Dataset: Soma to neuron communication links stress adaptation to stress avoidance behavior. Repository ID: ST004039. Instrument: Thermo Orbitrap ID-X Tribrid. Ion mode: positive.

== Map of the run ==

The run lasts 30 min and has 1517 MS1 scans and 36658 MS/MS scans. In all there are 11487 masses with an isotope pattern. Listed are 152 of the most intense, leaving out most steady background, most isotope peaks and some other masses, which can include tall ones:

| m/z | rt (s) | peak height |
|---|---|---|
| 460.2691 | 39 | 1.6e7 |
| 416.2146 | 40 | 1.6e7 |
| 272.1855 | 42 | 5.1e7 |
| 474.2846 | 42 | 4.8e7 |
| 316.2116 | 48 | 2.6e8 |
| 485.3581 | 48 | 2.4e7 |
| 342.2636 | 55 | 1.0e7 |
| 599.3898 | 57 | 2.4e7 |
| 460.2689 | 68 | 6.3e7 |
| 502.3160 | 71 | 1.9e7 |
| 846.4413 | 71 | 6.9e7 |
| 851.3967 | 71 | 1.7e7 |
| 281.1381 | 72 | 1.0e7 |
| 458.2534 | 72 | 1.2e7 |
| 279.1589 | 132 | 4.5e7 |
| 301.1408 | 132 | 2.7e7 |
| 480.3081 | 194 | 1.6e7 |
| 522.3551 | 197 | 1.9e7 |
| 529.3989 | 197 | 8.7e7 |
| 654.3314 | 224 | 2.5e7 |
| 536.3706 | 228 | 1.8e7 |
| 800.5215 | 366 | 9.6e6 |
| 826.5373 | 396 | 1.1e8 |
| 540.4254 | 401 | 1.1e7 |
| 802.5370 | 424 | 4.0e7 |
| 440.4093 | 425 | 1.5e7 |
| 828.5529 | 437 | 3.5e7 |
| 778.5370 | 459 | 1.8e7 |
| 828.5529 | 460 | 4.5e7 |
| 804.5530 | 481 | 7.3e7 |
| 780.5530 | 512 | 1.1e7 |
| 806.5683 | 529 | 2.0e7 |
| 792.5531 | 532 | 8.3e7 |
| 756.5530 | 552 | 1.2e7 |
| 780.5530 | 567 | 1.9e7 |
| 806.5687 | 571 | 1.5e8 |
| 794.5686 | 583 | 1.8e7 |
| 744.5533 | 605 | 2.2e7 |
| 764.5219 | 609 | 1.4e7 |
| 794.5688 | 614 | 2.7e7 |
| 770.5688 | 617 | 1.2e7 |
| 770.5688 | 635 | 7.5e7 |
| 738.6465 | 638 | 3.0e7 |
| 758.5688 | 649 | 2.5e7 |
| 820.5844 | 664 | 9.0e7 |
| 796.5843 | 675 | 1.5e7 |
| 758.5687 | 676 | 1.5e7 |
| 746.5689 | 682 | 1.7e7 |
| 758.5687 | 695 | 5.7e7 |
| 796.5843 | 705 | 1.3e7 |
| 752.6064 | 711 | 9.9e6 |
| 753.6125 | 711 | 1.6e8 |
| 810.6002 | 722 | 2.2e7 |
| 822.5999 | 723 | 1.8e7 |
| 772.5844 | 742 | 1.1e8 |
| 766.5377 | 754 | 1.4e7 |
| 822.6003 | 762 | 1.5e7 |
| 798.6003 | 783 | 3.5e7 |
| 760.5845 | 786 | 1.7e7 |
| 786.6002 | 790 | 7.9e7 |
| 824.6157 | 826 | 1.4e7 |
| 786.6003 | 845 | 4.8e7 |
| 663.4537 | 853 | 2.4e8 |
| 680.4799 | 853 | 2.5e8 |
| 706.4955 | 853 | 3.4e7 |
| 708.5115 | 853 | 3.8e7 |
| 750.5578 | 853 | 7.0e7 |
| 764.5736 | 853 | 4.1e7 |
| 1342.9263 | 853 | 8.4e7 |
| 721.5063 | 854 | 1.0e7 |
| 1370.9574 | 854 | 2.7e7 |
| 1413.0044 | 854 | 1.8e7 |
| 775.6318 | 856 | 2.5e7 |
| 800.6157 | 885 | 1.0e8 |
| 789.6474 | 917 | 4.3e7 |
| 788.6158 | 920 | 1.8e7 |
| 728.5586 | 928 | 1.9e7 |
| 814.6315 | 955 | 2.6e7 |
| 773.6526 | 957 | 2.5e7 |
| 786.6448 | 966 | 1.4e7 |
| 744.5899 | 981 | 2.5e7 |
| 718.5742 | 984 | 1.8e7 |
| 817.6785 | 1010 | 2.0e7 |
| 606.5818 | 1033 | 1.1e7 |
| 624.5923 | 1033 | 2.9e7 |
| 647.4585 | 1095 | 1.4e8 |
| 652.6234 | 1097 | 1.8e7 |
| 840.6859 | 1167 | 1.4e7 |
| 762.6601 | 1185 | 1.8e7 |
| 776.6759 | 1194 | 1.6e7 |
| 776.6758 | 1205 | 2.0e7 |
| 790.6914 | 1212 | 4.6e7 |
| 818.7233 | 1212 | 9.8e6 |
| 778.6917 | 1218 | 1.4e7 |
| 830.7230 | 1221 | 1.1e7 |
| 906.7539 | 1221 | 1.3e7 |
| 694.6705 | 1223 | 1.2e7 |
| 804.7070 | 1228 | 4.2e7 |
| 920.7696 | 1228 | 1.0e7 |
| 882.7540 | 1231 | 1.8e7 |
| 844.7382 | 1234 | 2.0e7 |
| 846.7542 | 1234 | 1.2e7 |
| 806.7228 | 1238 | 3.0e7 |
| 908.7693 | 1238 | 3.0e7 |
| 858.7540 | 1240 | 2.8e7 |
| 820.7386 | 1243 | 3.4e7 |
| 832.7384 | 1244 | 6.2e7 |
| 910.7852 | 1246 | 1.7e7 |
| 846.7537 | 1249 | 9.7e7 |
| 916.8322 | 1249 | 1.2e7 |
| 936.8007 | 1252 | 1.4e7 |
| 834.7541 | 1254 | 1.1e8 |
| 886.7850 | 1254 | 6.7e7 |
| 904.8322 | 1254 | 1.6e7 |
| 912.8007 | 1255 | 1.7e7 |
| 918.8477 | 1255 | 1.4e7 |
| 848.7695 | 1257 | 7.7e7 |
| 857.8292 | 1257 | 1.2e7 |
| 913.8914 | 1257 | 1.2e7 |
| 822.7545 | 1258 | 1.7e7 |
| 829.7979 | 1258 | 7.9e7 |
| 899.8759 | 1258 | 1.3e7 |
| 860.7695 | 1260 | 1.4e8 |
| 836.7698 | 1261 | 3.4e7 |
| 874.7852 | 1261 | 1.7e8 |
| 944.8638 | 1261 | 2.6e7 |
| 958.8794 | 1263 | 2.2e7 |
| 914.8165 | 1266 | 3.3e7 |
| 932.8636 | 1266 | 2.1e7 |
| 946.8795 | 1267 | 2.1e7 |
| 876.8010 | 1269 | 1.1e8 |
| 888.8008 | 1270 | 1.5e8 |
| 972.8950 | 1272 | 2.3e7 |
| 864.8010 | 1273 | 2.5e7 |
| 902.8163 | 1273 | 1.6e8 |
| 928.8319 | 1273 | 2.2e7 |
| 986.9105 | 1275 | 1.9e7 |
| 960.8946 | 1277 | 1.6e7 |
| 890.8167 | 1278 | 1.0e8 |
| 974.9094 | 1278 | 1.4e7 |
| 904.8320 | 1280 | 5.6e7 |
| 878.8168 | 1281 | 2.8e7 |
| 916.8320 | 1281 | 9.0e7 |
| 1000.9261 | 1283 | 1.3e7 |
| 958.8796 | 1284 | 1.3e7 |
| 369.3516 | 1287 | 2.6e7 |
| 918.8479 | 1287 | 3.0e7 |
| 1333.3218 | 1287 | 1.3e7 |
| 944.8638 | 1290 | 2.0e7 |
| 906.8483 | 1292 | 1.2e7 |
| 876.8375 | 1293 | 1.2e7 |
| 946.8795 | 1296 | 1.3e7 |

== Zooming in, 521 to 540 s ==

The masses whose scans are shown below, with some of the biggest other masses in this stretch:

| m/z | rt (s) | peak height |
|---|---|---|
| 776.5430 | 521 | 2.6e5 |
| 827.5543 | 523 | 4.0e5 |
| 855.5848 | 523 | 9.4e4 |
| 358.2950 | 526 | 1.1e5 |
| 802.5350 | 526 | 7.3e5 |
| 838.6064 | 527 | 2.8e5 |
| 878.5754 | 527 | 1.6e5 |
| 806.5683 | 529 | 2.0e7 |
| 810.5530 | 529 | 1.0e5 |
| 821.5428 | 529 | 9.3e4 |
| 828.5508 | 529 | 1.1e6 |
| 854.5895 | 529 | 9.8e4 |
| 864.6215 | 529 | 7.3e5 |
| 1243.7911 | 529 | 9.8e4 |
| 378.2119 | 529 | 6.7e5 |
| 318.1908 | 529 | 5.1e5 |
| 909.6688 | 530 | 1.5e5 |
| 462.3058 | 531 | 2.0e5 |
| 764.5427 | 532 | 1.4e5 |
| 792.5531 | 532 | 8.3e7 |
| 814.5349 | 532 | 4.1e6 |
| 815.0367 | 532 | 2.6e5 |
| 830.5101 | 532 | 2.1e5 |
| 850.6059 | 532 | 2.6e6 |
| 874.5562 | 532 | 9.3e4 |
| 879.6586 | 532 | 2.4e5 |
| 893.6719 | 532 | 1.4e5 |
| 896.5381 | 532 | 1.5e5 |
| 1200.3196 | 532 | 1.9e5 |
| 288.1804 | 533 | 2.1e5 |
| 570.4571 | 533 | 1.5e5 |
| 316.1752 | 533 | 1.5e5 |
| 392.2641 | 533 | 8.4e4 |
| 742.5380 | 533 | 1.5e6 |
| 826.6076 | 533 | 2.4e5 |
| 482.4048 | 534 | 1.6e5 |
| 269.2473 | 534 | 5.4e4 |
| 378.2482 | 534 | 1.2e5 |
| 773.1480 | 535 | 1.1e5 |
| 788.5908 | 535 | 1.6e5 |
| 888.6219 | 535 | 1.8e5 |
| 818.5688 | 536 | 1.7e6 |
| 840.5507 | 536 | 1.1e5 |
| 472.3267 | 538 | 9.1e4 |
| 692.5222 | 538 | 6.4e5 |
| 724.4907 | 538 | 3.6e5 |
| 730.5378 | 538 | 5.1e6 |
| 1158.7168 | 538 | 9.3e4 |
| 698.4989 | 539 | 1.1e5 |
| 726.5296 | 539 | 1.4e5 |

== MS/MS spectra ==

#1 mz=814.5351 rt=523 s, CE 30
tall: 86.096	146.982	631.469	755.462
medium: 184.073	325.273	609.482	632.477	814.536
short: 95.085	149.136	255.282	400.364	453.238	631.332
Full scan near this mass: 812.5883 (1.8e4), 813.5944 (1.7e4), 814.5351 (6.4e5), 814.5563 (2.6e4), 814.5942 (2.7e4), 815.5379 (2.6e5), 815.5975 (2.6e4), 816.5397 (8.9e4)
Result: Likely formula C45H78NO8P ([M+Na]+, ion C45H78NNaO8P+). Confidence 0.99. Likely class: Glycerophospholipids.
Peak formulas, by exact mass: 814.536 = C45H78NNaO8P+ precursor | 755.462 = C42H69NaO8P+ (loss of C3H9N) | 632.477 = C36H68NNaO4P+ (loss of C9H10O4) | 325.273 = C20H37O3+ | 146.982 = C2H5NaO4P+ | 86.096 = C5H12N+

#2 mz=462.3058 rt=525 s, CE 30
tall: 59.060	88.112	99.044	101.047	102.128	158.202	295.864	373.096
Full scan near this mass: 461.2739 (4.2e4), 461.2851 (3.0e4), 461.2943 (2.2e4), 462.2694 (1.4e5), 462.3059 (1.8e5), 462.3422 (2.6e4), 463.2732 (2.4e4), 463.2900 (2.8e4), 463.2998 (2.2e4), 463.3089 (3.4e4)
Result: Likely siloxane background ion. This scan alone may not settle the call. Confidence 0.93. The spectrum may be mixed.

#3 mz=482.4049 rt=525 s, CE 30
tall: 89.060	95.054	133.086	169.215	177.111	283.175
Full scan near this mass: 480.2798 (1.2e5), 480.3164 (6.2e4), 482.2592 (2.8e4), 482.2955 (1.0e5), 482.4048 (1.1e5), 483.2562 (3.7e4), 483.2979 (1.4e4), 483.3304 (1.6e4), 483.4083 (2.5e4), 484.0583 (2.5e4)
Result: Likely formula C25H52O7 ([M+NH4]+, ion C25H56NO7+). Confidence 0.91. Likely class: Organooxygen compounds.
Chance of each structure for C25H52O7 [M+NH4]+: CCCCCCCCCCCCCOCCOCCOCCOCCOCCOCCO (0.28) | CCCCCCCCCCCC(C)OCCOCCOCCOCCOCCOCCO (in silico) (0.06) | other (0.66)
Peak formulas, by exact mass: 283.175 = C12H27O7+ (loss of C13H29N)

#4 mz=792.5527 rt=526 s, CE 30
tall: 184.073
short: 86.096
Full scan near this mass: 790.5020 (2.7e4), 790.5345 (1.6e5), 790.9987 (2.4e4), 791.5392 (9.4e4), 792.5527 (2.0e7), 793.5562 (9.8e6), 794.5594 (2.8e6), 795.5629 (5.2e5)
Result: Appears at about the same time as scan 1, and the two masses fit one molecule, C45H78NO8P, as [M+Na]+ there and [M+H]+ here. The ion is then C45H79NO8P+.
Peak formulas, by exact mass: 184.073 = C5H15NO4P+

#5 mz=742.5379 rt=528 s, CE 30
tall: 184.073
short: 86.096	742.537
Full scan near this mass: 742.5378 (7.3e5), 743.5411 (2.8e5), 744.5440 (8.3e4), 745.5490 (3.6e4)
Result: The ion is C41H77NO8P+. Confidence 0.99. Likely class: Glycerophospholipids.
Peak formulas, by exact mass: 742.537 = C41H77NO8P+ precursor | 184.073 = C5H15NO4P+

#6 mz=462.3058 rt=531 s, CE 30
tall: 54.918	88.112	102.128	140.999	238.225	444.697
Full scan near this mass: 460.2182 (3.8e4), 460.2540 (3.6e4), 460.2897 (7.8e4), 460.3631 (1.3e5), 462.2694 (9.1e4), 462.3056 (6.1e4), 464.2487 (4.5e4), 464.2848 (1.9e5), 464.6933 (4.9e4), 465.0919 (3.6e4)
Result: Likely siloxane background ion. This scan alone may not settle the call. Confidence 0.93. The spectrum may be mixed.

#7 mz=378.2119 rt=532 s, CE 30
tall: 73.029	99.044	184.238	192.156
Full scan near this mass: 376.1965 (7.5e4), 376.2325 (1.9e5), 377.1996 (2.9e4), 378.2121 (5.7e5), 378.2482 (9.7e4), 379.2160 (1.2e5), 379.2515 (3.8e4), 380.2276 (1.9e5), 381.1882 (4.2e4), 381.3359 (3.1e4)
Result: Best ion formula, uncertain: C17H32NO8+. This scan alone may not settle the call. Confidence 0.71.
Peak formulas, by exact mass: 99.044 = C5H7O2+ | 73.029 = C3H5O2+

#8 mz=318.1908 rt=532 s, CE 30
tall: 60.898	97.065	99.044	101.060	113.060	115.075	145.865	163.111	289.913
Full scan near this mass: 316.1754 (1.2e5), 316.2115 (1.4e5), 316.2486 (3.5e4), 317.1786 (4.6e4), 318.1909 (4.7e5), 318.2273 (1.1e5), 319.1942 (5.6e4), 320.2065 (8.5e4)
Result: Best ion formula, uncertain: C15H28NO6+. Confidence 0.87.
Peak formulas, by exact mass: 163.111 = C11H15O+ | 115.075 = C6H11O2+ | 113.060 = C6H9O2+ | 101.060 = C5H9O2+ | 99.044 = C5H7O2+ | 97.065 = C6H9O+

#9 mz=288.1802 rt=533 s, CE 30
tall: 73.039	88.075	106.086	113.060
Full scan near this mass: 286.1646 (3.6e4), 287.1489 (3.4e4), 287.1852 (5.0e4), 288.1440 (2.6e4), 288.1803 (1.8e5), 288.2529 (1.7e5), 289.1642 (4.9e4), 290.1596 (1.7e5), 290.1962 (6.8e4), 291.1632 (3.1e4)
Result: The ion is C14H26NO5+. Confidence 0.97.
Peak formulas, by exact mass: 113.060 = C6H9O2+ (loss of C8H17NO3) | 106.086 = C4H12NO2+ (loss of C10H14O3) | 88.075 = C4H10NO+

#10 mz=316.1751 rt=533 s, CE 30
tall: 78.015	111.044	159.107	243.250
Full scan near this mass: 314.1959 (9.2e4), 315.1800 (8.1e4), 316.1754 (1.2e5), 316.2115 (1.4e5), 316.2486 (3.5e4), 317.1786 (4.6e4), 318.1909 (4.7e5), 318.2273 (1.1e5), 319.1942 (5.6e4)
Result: Best ion formula, uncertain: C15H26NO6+. This scan alone may not settle the call. Much of the strong signal is not assigned to this ion. The spectrum may be mixed.

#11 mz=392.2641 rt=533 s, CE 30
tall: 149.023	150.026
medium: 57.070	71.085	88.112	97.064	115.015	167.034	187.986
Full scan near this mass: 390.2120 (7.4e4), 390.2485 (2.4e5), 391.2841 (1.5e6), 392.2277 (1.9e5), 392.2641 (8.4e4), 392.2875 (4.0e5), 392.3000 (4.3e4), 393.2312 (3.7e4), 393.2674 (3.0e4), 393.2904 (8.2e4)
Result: Best ion formula, uncertain: C19H38NO7+. This ion alone may not settle the call. Confidence 0.74. The spectrum may be mixed.
Peak formulas, by exact mass: 167.034 = C8H7O4+ | 149.023 = C8H5O3+ | 88.112 = C5H14N+ | 71.085 = C5H11+ | 57.070 = C4H9+

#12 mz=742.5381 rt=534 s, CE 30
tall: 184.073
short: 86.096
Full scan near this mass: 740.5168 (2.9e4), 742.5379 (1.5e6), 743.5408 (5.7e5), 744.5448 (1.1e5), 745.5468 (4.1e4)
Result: Likely formula C41H76NO8P ([M+H]+, ion C41H77NO8P+). Confidence 0.95. Likely class: Glycerophospholipids.
Peak formulas, by exact mass: 184.073 = C5H15NO4P+

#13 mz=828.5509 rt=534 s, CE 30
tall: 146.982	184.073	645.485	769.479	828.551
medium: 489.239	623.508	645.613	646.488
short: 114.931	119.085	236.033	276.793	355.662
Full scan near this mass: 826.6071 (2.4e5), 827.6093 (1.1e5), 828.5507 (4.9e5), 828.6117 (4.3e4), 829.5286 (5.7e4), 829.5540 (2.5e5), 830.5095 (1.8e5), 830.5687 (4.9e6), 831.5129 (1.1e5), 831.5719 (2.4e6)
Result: Likely formula C46H80NO8P ([M+Na]+, ion C46H80NNaO8P+). Confidence 0.96. Likely class: Glycerophospholipids.
Peak formulas, by exact mass: 828.551 = C46H80NNaO8P+ precursor | 769.479 = C43H71NaO8P+ (loss of C3H9N) | 489.239 = C27H38O6P+ | 146.982 = C2H5NaO4P+ | 119.085 = C9H11+

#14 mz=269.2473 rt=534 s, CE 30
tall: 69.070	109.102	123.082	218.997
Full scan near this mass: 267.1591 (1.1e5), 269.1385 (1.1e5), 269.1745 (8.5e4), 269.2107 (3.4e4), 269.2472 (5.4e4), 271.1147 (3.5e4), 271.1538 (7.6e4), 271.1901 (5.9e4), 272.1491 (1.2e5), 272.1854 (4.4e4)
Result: The ion is C17H33O2+. Confidence 1.00.
Peak formulas, by exact mass: 109.102 = C8H13+ (loss of C9H20O2) | 69.070 = C5H9+

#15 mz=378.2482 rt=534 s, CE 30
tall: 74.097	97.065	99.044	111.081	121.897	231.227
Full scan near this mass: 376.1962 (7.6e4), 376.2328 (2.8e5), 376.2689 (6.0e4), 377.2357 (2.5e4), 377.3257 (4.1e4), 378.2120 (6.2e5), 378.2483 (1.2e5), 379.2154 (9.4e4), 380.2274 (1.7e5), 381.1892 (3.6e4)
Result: Best ion formula, uncertain: C18H36NO7+. This scan alone may not settle the call. Confidence 0.90. The spectrum may be mixed.
Peak formulas, by exact mass: 111.081 = C7H11O+ | 99.044 = C5H7O2+ | 97.065 = C6H9O+ | 74.097 = C4H12N+

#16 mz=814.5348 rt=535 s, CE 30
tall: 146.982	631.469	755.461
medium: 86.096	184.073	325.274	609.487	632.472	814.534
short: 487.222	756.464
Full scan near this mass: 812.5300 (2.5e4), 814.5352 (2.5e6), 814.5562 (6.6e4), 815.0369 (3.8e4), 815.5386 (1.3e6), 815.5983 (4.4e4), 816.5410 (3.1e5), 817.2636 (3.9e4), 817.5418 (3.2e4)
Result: Likely formula C45H78NO8P ([M+Na]+, ion C45H78NNaO8P+). Confidence 0.99. Likely class: Glycerophospholipids.
Peak formulas, by exact mass: 814.534 = C45H78NNaO8P+ precursor | 755.461 = C42H69NaO8P+ (loss of C3H9N) | 609.487 = C40H65O4+ | 325.274 = C20H37O3+ | 146.982 = C2H5NaO4P+ | 86.096 = C5H12N+

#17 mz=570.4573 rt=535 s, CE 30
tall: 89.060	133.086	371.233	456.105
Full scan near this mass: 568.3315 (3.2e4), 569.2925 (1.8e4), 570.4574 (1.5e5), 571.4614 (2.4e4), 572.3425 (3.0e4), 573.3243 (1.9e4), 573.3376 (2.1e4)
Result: Best ion formula, uncertain: C29H64NO9+. Confidence 0.62.
Peak formulas, by exact mass: 133.086 = C6H13O3+ | 89.060 = C4H9O2+

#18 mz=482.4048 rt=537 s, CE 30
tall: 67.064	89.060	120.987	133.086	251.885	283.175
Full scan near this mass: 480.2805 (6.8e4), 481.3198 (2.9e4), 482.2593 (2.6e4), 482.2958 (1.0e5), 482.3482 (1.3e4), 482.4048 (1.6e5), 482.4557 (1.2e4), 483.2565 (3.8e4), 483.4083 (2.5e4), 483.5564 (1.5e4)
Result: Likely formula C25H52O7 ([M+NH4]+, ion C25H56NO7+). Confidence 0.95. Likely class: Organooxygen compounds.
Peak formulas, by exact mass: 283.175 = C12H27O7+ (loss of C13H29N)

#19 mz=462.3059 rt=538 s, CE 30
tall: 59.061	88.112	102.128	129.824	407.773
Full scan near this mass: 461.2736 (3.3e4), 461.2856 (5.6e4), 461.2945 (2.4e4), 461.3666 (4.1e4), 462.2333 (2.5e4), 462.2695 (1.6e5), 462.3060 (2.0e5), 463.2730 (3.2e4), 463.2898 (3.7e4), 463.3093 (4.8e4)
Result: Likely siloxane background ion. This scan alone may not settle the call. Confidence 0.93.

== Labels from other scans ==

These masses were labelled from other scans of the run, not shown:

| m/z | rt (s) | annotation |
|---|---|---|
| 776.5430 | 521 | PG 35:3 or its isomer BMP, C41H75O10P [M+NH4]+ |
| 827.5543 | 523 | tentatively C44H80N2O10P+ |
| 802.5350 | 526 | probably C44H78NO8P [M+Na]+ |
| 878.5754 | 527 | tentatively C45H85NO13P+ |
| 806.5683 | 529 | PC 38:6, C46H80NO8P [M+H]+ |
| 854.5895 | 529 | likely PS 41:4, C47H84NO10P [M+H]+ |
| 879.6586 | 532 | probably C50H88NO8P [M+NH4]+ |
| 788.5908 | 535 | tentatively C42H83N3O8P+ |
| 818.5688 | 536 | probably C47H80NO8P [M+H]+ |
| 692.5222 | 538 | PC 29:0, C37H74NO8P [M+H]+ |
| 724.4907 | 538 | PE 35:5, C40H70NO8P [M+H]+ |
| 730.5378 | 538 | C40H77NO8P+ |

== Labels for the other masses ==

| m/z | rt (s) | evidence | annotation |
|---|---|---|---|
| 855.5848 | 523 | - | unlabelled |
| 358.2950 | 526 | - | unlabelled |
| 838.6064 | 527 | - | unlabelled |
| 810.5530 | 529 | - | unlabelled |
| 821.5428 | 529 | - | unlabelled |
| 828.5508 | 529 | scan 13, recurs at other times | probably C46H80NO8P [M+Na]+ (perhaps background, or a peak's tail) |
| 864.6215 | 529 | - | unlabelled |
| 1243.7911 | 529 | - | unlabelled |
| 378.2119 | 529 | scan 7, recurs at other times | tentatively C17H32NO8+ (perhaps background, or a peak's tail) |
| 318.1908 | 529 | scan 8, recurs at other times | tentatively C15H28NO6+ (perhaps background, or a peak's tail) |
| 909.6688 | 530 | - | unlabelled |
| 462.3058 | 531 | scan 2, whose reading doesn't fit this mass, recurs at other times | unlabelled (perhaps background, or a peak's tail) |
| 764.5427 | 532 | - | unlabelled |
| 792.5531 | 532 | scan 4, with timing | probably [M+H]+ of the molecule that gives 814.5349 (C45H78NO8P) |
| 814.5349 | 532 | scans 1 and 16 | probably C45H78NO8P [M+Na]+ |
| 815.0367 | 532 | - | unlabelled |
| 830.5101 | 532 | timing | probably [M+K]+ of the molecule that gives 814.5349 (C45H78NO8P) |
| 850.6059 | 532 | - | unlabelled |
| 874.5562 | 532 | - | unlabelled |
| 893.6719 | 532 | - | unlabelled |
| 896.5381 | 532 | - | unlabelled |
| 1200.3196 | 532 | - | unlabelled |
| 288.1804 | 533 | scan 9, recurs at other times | C14H26NO5+ (perhaps background, or a peak's tail) |
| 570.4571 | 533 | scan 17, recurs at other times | tentatively C29H64NO9+ (perhaps background, or a peak's tail) |
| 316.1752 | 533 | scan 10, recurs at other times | tentatively C15H26NO6+ (the spectrum may be mixed) (perhaps background, or a peak's tail) |
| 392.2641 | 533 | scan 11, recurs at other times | tentatively C19H38NO7+ (the spectrum may be mixed) (perhaps background, or a peak's tail) |
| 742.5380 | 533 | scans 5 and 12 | probably C41H76NO8P [M+H]+ |
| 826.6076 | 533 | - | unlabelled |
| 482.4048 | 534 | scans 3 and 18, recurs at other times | probably C25H52O7 [M+NH4]+ (perhaps background, or a peak's tail) |
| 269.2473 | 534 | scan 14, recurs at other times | C17H33O2+ (perhaps background, or a peak's tail) |
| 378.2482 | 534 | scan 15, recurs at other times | tentatively C18H36NO7+ (the spectrum may be mixed) (perhaps background, or a peak's tail) |
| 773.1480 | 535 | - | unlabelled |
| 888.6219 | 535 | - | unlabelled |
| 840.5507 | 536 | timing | probably [M+Na]+ of the molecule that gives 818.5688 (C47H80NO8P) |
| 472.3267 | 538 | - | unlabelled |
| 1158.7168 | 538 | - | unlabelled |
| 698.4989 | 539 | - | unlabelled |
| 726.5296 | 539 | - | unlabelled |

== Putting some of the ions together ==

- At 532 s, 3 masses probably come from one molecule, C45H78NO8P: 814.5349 [M+Na]+, 792.5531 [M+H]+ and 830.5101 [M+K]+.
- At 536 s, 2 masses probably come from one molecule, C47H80NO8P: 818.5688 [M+H]+ and 840.5507 [M+Na]+.